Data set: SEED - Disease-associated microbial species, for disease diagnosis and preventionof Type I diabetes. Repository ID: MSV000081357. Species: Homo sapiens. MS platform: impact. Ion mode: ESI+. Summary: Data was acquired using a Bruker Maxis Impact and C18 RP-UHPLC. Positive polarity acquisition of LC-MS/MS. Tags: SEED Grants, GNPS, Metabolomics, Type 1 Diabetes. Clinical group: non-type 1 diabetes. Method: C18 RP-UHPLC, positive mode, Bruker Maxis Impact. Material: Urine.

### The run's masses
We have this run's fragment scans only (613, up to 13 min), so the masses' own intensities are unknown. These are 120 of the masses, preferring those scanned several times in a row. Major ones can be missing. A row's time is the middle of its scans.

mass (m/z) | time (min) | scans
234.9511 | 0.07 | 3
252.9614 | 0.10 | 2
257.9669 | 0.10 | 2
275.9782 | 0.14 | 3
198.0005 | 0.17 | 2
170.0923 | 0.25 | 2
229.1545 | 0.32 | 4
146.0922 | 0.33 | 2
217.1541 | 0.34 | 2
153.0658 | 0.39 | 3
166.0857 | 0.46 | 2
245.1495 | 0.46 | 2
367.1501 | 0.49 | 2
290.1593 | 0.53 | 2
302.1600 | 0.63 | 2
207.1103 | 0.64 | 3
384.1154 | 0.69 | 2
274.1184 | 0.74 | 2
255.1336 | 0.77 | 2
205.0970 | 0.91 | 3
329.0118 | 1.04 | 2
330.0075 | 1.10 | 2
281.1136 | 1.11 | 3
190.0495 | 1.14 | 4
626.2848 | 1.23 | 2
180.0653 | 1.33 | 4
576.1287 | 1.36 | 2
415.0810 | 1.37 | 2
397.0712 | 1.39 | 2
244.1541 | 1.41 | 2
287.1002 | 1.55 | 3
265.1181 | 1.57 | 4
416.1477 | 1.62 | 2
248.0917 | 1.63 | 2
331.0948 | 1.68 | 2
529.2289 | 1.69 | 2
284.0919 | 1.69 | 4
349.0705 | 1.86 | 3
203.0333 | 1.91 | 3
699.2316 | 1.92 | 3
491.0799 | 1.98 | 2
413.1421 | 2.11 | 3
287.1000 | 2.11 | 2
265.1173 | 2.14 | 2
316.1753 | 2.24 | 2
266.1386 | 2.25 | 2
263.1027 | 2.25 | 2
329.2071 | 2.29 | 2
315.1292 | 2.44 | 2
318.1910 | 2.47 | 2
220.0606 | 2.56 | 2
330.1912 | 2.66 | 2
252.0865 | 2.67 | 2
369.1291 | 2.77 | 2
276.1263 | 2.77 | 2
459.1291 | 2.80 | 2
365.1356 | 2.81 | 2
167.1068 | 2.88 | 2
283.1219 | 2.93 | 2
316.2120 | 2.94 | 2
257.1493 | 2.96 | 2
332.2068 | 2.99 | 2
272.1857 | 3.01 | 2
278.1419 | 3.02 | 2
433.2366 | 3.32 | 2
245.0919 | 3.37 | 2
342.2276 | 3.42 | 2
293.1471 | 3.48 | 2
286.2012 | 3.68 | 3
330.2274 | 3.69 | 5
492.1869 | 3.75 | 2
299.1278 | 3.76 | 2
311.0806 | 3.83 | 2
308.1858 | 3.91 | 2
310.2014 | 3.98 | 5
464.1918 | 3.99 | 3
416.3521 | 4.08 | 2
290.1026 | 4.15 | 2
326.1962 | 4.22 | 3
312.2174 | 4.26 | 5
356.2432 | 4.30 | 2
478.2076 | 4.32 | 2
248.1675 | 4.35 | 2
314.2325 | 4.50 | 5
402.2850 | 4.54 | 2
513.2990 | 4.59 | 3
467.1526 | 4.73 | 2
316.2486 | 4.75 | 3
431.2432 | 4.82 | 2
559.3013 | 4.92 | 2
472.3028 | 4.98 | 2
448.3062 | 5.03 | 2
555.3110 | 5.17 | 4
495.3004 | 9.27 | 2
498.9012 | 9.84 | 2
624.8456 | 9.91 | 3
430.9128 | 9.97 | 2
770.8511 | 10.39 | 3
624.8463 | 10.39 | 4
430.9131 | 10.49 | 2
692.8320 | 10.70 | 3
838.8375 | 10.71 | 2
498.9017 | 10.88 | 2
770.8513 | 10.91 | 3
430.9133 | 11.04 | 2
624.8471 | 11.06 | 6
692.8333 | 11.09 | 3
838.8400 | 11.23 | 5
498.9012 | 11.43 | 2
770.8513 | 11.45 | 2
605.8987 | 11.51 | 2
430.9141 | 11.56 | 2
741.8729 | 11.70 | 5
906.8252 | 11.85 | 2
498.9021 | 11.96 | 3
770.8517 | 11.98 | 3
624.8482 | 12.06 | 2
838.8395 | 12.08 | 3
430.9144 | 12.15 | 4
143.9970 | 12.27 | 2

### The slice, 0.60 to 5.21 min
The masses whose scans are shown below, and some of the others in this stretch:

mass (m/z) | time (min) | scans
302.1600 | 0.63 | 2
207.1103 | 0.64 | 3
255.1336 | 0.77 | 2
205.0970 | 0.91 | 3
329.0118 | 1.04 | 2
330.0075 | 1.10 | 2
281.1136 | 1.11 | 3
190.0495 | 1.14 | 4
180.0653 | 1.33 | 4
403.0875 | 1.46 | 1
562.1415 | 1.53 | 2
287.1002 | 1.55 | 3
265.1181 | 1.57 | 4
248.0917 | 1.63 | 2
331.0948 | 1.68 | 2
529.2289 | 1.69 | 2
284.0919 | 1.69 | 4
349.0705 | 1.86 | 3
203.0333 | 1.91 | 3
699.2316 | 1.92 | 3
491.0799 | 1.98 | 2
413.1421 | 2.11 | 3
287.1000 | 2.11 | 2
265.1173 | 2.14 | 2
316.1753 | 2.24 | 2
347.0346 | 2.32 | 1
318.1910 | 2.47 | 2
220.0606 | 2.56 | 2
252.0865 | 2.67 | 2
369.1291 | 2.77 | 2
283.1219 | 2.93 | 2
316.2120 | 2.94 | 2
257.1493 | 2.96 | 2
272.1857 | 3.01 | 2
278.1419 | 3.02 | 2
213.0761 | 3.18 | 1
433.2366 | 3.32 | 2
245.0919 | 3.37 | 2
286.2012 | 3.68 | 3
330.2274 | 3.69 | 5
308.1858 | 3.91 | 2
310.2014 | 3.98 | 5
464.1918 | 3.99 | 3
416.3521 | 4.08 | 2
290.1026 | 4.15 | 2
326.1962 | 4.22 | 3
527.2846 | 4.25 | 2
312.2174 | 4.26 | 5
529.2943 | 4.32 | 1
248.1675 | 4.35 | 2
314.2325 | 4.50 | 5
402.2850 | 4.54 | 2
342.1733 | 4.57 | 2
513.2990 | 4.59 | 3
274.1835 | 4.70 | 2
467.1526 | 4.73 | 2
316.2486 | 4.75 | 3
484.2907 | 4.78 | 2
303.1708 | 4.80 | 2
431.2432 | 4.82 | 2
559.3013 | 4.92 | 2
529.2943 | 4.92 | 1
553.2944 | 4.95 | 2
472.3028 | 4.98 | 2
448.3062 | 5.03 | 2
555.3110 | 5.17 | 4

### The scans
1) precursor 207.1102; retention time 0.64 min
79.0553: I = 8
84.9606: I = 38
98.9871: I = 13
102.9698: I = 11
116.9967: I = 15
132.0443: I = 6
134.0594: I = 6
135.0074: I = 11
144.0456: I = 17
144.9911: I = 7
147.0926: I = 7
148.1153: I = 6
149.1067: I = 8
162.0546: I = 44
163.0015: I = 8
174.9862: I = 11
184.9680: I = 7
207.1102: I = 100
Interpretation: The ion is C9H16N2NaO2+. This ion alone may not settle the call. Some main peaks are unassigned, so the spectrum may be mixed.

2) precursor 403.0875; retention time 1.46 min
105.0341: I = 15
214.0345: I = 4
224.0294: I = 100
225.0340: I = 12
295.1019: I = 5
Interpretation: Candidate ion formulas, none certain: C15H20N2O9P+ 0.09. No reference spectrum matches.

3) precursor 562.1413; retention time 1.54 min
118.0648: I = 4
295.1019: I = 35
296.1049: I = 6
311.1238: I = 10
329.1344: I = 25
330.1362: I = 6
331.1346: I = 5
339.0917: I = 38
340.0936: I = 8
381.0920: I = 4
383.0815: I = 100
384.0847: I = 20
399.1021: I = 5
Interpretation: No confident formula. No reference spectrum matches.

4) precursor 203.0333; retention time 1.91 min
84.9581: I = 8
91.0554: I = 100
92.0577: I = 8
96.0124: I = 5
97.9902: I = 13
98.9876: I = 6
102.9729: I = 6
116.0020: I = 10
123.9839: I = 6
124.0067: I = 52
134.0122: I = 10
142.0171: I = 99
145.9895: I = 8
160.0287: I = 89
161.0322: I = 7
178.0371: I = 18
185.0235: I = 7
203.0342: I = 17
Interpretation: Tentative composition C11H7O4+. Some main peaks are unassigned, so the spectrum may be mixed.

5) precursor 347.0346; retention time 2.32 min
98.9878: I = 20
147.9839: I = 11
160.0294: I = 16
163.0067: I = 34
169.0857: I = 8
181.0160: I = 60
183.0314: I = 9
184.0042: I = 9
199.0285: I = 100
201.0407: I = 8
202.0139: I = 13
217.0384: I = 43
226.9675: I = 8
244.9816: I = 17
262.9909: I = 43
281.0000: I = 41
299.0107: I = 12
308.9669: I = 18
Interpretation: Likely metal adduct ion. Confidence 0.58.

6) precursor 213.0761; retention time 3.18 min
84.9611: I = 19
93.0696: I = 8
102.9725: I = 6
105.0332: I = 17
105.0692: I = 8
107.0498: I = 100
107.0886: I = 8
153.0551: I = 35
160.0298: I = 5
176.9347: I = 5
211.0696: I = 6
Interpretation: Tentative composition C10H13O5+. Confidence 0.87.
Peak formulas, by exact mass: 153.0551: C8H9O3+ (loss of C2H4O2); 107.0498: C7H7O+; 105.0692: C8H9+; 105.0332: C7H5O+; 93.0696: C7H9+

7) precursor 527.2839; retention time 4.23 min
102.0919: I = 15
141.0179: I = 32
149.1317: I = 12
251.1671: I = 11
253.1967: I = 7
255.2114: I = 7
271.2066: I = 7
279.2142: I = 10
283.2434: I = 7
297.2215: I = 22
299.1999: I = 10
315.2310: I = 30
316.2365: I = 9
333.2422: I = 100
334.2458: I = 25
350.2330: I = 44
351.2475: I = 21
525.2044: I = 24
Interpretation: Ion C27H43O10+, likely [M+H]+ of C27H42O10; structure open. Confidence 0.84. Class: Steroids and steroid derivatives.
Structure candidates for C27H42O10 [M+H]+, most likely first: CC12CC(=O)C3C(CCC4CC(OC5OC(C(=O)O)C(O)C(O)C5O)CCC43C)C1CCC2C(O)CO 0.19; CC12CCC(O)CC1CCC1C2CCC2(C)C1CCC2(O)C(=O)COC1OC(C(=O)O)C(O)C(O)C1O 0.04; something else 0.77
Peak formulas, by exact mass: 333.2422: C21H33O3+; 315.2310: C21H31O2+; 299.1999: C20H27O2+; 297.2215: C21H29O+; 283.2434: C21H31+; 279.2142: C14H31O5+; 271.2066: C19H27O+; 255.2114: C19H27+; 253.1967: C19H25+; 251.1671: C15H23O3+; 149.1317: C11H17+; 141.0179: C6H5O4+

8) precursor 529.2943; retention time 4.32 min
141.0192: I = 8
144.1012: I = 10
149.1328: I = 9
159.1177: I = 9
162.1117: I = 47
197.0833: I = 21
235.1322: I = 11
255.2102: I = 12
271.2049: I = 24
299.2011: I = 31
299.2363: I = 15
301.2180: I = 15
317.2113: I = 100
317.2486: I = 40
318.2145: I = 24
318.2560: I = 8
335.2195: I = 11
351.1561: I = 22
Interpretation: Tentative composition C27H43O10+. What was isolated is the M+2 isotope of that ion. Confidence 0.74.

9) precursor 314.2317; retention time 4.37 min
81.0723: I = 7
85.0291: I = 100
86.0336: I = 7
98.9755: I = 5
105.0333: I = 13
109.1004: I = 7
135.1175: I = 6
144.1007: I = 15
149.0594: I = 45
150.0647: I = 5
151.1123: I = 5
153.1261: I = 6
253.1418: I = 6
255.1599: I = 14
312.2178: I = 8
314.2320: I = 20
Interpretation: Lipid: CAR 10:1 (C17H31NO4, [M+H]+).
Peak formulas, by exact mass: 314.2320: C17H32NO4+ precursor; 255.1599: C14H23O4+ (loss of C3H9N); 153.1261: C10H17O+; 151.1123: C10H15O+; 149.0594: C9H9O2+; 144.1007: C7H14NO2+; 135.1175: C10H15+; 109.1004: C8H13+; 105.0333: C7H5O+; 85.0291: C4H5O2+

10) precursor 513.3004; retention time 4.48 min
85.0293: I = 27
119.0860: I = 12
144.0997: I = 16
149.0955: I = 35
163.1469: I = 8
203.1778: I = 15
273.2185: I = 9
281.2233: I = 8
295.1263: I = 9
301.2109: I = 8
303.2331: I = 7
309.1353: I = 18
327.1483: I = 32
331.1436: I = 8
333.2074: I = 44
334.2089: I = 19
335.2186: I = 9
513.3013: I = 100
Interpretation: By mass alone: 85.0293 C4H5O2+. No confident formula. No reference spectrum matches.

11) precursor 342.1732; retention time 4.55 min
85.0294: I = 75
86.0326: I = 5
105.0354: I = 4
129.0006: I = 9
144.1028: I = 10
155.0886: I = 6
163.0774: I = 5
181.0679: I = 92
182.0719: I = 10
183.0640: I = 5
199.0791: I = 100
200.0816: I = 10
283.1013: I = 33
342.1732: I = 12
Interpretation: Mass differences fit C3H9N to 283.1013. By mass alone: 85.0294 C4H5O2+. No confident formula. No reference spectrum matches.

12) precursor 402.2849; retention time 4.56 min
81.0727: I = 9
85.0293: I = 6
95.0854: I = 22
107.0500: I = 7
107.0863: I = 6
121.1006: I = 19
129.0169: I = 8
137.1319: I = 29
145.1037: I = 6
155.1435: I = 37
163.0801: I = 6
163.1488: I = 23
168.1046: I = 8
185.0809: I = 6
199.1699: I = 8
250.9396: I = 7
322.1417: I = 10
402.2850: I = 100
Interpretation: Ion C21H40NO6+, likely [M+H]+ of C21H39NO6; structure open. Confidence 0.85.
Peak formulas, by exact mass: 402.2850: C21H40NO6+ precursor; 199.1699: C12H23O2+; 185.0809: C9H13O4+; 163.1488: C12H19+; 155.1435: C10H19O+; 137.1319: C10H17+; 129.0169: C5H5O4+; 121.1006: C9H13+; 107.0863: C8H11+; 107.0500: C7H7O+; 95.0854: C7H11+; 85.0293: C4H5O2+

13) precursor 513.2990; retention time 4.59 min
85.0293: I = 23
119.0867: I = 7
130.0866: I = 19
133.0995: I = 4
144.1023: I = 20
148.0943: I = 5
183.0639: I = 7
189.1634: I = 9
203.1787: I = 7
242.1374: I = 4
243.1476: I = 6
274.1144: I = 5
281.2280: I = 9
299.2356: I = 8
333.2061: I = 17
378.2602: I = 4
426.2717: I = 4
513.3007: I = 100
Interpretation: Tentative composition C26H45N2O6S+. Confidence 0.56.
Structure candidates for C26H44N2O6S [M+H]+, most likely first: CCCCCCCC=CC=CC=CC(CC(=O)OC(CC(=O)[O-])C[N+](C)(C)C)SCC(N)C(=O)O (in silico) 0.15; something else 0.85
Peak formulas, by exact mass: 513.3007: C26H45N2O6S+ precursor; 243.1476: C15H19N2O+; 242.1374: C12H20NO4+; 203.1787: C15H23+; 189.1634: C14H21+; 183.0639: C9H11O4+; 144.1023: C7H14NO2+; 133.0995: C10H13+; 130.0866: C6H12NO2+; 119.0867: C9H11+; 85.0293: C4H5O2+

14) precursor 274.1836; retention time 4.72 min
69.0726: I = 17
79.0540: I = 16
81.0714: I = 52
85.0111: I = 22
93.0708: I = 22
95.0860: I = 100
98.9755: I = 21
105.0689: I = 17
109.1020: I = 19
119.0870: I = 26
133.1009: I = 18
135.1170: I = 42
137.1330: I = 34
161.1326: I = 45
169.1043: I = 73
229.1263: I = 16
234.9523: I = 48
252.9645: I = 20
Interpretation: Tentative composition C14H28NO2S+. Confidence 0.76.
Peak formulas, by exact mass: 229.1263: C12H21O2S+ (loss of C2H7N); 169.1043: C10H17S+; 161.1326: C12H17+; 137.1330: C10H17+; 135.1170: C10H15+; 133.1009: C10H13+; 109.1020: C8H13+; 105.0689: C8H9+; 95.0860: C7H11+; 93.0708: C7H9+; 85.0111: C4H5S+; 81.0714: C6H9+; 79.0540: C6H7+

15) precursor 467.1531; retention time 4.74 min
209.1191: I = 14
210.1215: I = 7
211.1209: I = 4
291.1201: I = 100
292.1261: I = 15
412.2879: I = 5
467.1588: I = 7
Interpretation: Ion C20H28NaO11+, likely [M+Na]+ of C20H28O11; structure open. Confidence 0.88.
Peak formulas, by exact mass: 291.1201: C14H20NaO5+; 209.1191: C12H17O3+

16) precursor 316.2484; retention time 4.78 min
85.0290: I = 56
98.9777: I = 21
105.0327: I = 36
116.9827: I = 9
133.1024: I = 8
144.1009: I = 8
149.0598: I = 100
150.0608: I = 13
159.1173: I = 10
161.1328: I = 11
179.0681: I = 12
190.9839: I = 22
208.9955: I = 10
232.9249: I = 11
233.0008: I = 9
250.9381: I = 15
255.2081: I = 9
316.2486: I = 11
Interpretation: Tentative composition C17H34NO4+. Confidence 0.73.
Peak formulas, by exact mass: 316.2486: C17H34NO4+ precursor; 161.1328: C12H17+; 159.1173: C12H15+; 149.0598: C9H9O2+; 144.1009: C7H14NO2+; 133.1024: C10H13+; 105.0327: C7H5O+; 85.0290: C4H5O2+

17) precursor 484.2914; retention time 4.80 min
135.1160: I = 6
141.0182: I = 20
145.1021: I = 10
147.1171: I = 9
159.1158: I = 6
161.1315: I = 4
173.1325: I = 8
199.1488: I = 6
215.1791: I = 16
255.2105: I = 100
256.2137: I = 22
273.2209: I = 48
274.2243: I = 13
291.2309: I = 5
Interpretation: [M+NH4]+ of C25H38O8; probably Androsterone glucuronide, CC12CCC3C(CCC4CC(OC5OC(C(=O)O)C(O)C(O)C5O)CCC43C)C1CCC2=O or a near isomer. Confidence 0.75. Class: Steroids and steroid derivatives.
Peak formulas, by exact mass: 291.2309: C19H31O2+; 273.2209: C19H29O+; 255.2105: C19H27+; 215.1791: C16H23+; 199.1488: C15H19+; 173.1325: C13H17+; 161.1315: C12H17+; 159.1158: C12H15+; 147.1171: C11H15+; 145.1021: C11H13+; 141.0182: C6H5O4+; 135.1160: C10H15+

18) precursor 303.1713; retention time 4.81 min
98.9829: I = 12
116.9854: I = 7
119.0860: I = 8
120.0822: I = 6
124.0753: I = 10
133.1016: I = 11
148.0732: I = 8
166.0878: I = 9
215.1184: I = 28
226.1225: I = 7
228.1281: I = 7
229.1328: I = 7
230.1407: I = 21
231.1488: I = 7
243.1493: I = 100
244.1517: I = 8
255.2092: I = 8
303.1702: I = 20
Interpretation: Tentatively CCC1=C(C)C(=O)NC1=Cc1[nH]c(C)c(CCC(=O)O)c1C or a related isomer (C17H22N2O3, [M+H]+). Confidence 0.51.
Structure candidates for C17H22N2O3 [M+H]+, most likely first: CCC1=C(C)C(=O)NC1=Cc1[nH]c(C)c(CCC(=O)O)c1C 0.19; CCC1=C(CC)C(=Cc2[nH]cc(CCC(=O)O)c2C)NC1=O 0.04; CCC1=C(C)C(=O)NC1=Cc1cc(C)c(CCCC(=O)O)[nH]1 0.03; something else 0.74
Peak formulas, by exact mass: 303.1702: C17H23N2O3+ precursor; 243.1493: C15H19N2O+ (loss of C2H4O2); 231.1488: C14H19N2O+ (loss of C3H4O2); 229.1328: C14H17N2O+ (loss of C3H6O2); 226.1225: C15H16NO+ (loss of C2H7NO2); 215.1184: C13H15N2O+ (loss of C4H8O2); 166.0878: C9H12NO2+; 133.1016: C10H13+; 124.0753: C7H10NO+; 120.0822: C8H10N+; 119.0860: C9H11+

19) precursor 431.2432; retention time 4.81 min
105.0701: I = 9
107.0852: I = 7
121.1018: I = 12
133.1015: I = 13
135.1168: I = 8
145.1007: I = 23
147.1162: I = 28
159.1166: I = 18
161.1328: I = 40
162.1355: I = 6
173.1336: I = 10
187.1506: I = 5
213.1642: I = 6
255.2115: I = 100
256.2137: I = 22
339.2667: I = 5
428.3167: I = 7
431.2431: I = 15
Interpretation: Appears at about the same time as scan 17, and the two masses fit one molecule, C25H38O8, as [M+NH4]+ there and [M+H-2H2O]+ here. [M+H-2H2O]+ of C25H38O8; probably Androsterone glucuronide, CC12CCC3C(CCC4CC(OC5OC(C(=O)O)C(O)C(O)C5O)CCC43C)C1CCC2=O or a near isomer. Confidence 0.81.
Peak formulas, by exact mass: 431.2431: C25H35O6+ precursor; 255.2115: C19H27+; 213.1642: C16H21+; 173.1336: C13H17+; 161.1328: C12H17+; 159.1166: C12H15+; 147.1162: C11H15+; 145.1007: C11H13+; 135.1168: C10H15+; 133.1015: C10H13+; 121.1018: C9H13+; 107.0852: C8H11+; 105.0701: C8H9+

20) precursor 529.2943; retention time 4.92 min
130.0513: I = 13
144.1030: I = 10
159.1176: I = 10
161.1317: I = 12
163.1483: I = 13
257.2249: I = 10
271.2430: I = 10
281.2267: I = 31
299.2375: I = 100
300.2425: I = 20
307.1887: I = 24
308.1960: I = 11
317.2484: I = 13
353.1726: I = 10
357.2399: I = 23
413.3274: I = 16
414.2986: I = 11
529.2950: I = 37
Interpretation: Candidate ion formulas, none certain: C26H45N2O7S+ 0.11. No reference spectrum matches.

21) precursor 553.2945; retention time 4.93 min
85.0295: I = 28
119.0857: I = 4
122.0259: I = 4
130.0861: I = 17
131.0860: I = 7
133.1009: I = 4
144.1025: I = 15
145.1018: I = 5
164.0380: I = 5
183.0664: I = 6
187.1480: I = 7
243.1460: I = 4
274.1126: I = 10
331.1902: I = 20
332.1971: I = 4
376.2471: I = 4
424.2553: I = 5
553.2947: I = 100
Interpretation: Mass differences fit C5H7NO3 to 424.2553. By mass alone: 85.0295 C4H5O2+. No confident formula. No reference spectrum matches.

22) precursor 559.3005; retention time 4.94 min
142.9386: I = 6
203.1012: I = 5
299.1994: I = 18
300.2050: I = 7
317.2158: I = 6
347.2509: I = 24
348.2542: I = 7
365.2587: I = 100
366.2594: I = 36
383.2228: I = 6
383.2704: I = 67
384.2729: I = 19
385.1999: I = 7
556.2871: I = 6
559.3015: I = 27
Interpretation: Tentative composition C30H43N2O8+. Confidence 0.68.
Peak formulas, by exact mass: 559.3015: C30H43N2O8+ precursor; 383.2704: C24H35N2O2+; 383.2228: C24H31O4+; 365.2587: C24H33N2O+; 203.1012: C8H15N2O4+

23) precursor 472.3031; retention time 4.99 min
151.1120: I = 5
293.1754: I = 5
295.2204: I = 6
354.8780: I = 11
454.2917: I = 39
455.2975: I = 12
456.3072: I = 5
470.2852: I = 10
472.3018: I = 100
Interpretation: Tentative composition C26H43NNaO5+. A better scan would help confirm this. Confidence 0.73.
Peak formulas, by exact mass: 472.3018: C26H43NNaO5+ precursor; 454.2917: C26H41NNaO4+ (loss of H2O); 151.1120: C10H15O+

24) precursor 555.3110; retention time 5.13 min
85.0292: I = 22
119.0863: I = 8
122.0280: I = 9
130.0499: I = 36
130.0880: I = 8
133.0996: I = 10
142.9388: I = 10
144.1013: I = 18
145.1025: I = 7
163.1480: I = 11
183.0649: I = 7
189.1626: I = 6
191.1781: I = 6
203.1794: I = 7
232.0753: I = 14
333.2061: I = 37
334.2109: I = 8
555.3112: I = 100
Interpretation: By mass alone: 130.0880 C6H12NO2+, 85.0292 C4H5O2+. No confident formula. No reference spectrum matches.

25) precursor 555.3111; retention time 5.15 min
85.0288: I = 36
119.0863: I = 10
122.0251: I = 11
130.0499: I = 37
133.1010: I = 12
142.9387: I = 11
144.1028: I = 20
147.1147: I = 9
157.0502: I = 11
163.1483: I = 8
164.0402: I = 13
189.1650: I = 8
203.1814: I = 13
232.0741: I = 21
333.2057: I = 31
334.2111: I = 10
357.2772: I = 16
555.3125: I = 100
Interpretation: No confident formula. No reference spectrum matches.

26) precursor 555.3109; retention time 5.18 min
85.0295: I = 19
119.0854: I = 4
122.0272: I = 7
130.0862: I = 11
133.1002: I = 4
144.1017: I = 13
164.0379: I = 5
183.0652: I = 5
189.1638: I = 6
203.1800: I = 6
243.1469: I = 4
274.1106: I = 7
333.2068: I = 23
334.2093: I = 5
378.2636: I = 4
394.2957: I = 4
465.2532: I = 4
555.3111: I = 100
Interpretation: By mass alone: 85.0295 C4H5O2+. No confident formula. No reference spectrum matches.

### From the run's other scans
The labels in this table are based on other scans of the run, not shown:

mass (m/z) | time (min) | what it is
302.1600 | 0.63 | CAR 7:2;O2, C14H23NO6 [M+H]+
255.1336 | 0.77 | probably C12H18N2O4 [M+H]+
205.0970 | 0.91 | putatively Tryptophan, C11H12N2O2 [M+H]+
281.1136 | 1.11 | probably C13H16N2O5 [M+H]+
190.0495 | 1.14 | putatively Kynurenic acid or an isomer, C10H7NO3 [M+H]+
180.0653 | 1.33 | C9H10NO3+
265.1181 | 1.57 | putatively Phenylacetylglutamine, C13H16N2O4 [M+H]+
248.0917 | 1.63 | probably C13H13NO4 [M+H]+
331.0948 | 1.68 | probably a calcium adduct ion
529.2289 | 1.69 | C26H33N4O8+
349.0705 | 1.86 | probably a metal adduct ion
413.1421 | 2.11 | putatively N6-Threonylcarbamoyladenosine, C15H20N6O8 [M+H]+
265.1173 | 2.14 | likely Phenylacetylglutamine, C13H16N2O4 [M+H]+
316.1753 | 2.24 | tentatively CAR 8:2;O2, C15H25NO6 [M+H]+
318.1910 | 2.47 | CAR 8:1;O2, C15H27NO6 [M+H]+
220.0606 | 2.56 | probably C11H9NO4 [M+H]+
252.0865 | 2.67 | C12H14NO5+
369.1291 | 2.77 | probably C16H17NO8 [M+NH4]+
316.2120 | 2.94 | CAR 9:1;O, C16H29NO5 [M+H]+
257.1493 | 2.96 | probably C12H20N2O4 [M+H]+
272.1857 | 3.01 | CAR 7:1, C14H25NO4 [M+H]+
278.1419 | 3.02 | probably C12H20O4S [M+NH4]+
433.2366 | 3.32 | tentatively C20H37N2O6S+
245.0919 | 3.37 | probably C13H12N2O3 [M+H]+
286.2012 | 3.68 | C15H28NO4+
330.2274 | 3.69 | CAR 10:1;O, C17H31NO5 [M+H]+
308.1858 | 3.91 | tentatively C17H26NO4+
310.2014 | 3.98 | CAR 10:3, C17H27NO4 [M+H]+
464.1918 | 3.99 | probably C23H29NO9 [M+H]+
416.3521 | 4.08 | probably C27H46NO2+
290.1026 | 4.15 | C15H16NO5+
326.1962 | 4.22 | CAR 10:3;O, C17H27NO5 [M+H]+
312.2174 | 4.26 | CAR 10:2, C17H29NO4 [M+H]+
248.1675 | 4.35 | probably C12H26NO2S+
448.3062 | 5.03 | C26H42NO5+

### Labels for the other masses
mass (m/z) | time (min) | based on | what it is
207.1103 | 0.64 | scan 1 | probably C9H16N2NaO2+ (the spectrum may be mixed)
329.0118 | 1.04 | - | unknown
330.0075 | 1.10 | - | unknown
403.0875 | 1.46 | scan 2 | unknown
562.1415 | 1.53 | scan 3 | unknown
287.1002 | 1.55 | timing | probably [M+Na]+ of the molecule that gives 265.1181 (putatively Phenylacetylglutamine)
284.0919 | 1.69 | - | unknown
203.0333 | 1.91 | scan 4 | tentatively C11H7O4+ (the spectrum may be mixed)
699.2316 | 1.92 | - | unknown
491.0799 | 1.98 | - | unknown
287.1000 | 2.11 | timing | probably [M+Na]+ of the molecule that gives 265.1173 (likely Phenylacetylglutamine)
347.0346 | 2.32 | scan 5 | probably a metal adduct ion
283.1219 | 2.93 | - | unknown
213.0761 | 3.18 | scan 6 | tentatively C10H13O5+
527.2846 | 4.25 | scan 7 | probably C27H42O10 [M+H]+
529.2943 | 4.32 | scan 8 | perhaps an isotope peak of C27H43O10+
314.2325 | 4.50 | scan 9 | CAR 10:1, C17H31NO4 [M+H]+
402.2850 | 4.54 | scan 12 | probably C21H39NO6 [M+H]+
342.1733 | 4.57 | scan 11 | unknown
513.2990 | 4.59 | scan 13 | tentatively C26H45N2O6S+
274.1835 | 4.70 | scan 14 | tentatively C14H28NO2S+
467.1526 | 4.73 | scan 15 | probably C20H28O11 [M+Na]+
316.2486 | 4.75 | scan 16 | tentatively C17H34NO4+
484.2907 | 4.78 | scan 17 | likely Androsterone glucuronide or an isomer, C25H38O8 [M+NH4]+
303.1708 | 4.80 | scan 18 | tentatively CCC1=C(C)C(=O)NC1=Cc1[nH]c(C)c(CCC(=O)O)c1C or an isomer, C17H22N2O3 [M+H]+
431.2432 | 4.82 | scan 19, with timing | probably [M+H-2H2O]+ of the molecule that gives 484.2907 (likely Androsterone glucuronide or an isomer)
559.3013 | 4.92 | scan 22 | tentatively C30H43N2O8+
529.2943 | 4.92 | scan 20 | unknown
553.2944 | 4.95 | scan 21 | unknown
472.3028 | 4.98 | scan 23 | tentatively C26H43NNaO5+
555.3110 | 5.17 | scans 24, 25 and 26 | unknown

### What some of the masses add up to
- At 1.57 min, 2 masses probably come from one molecule, putatively Phenylacetylglutamine (C13H16N2O4): 265.1181 [M+H]+ and 287.1002 [M+Na]+.
- At 2.14 min, 2 masses probably come from one molecule, likely Phenylacetylglutamine (C13H16N2O4): 265.1173 [M+H]+ and 287.1000 [M+Na]+.
- At 4.78 min, 2 masses probably come from one molecule, likely Androsterone glucuronide or an isomer (C25H38O8): 484.2907 [M+NH4]+ and 431.2432 [M+H-2H2O]+.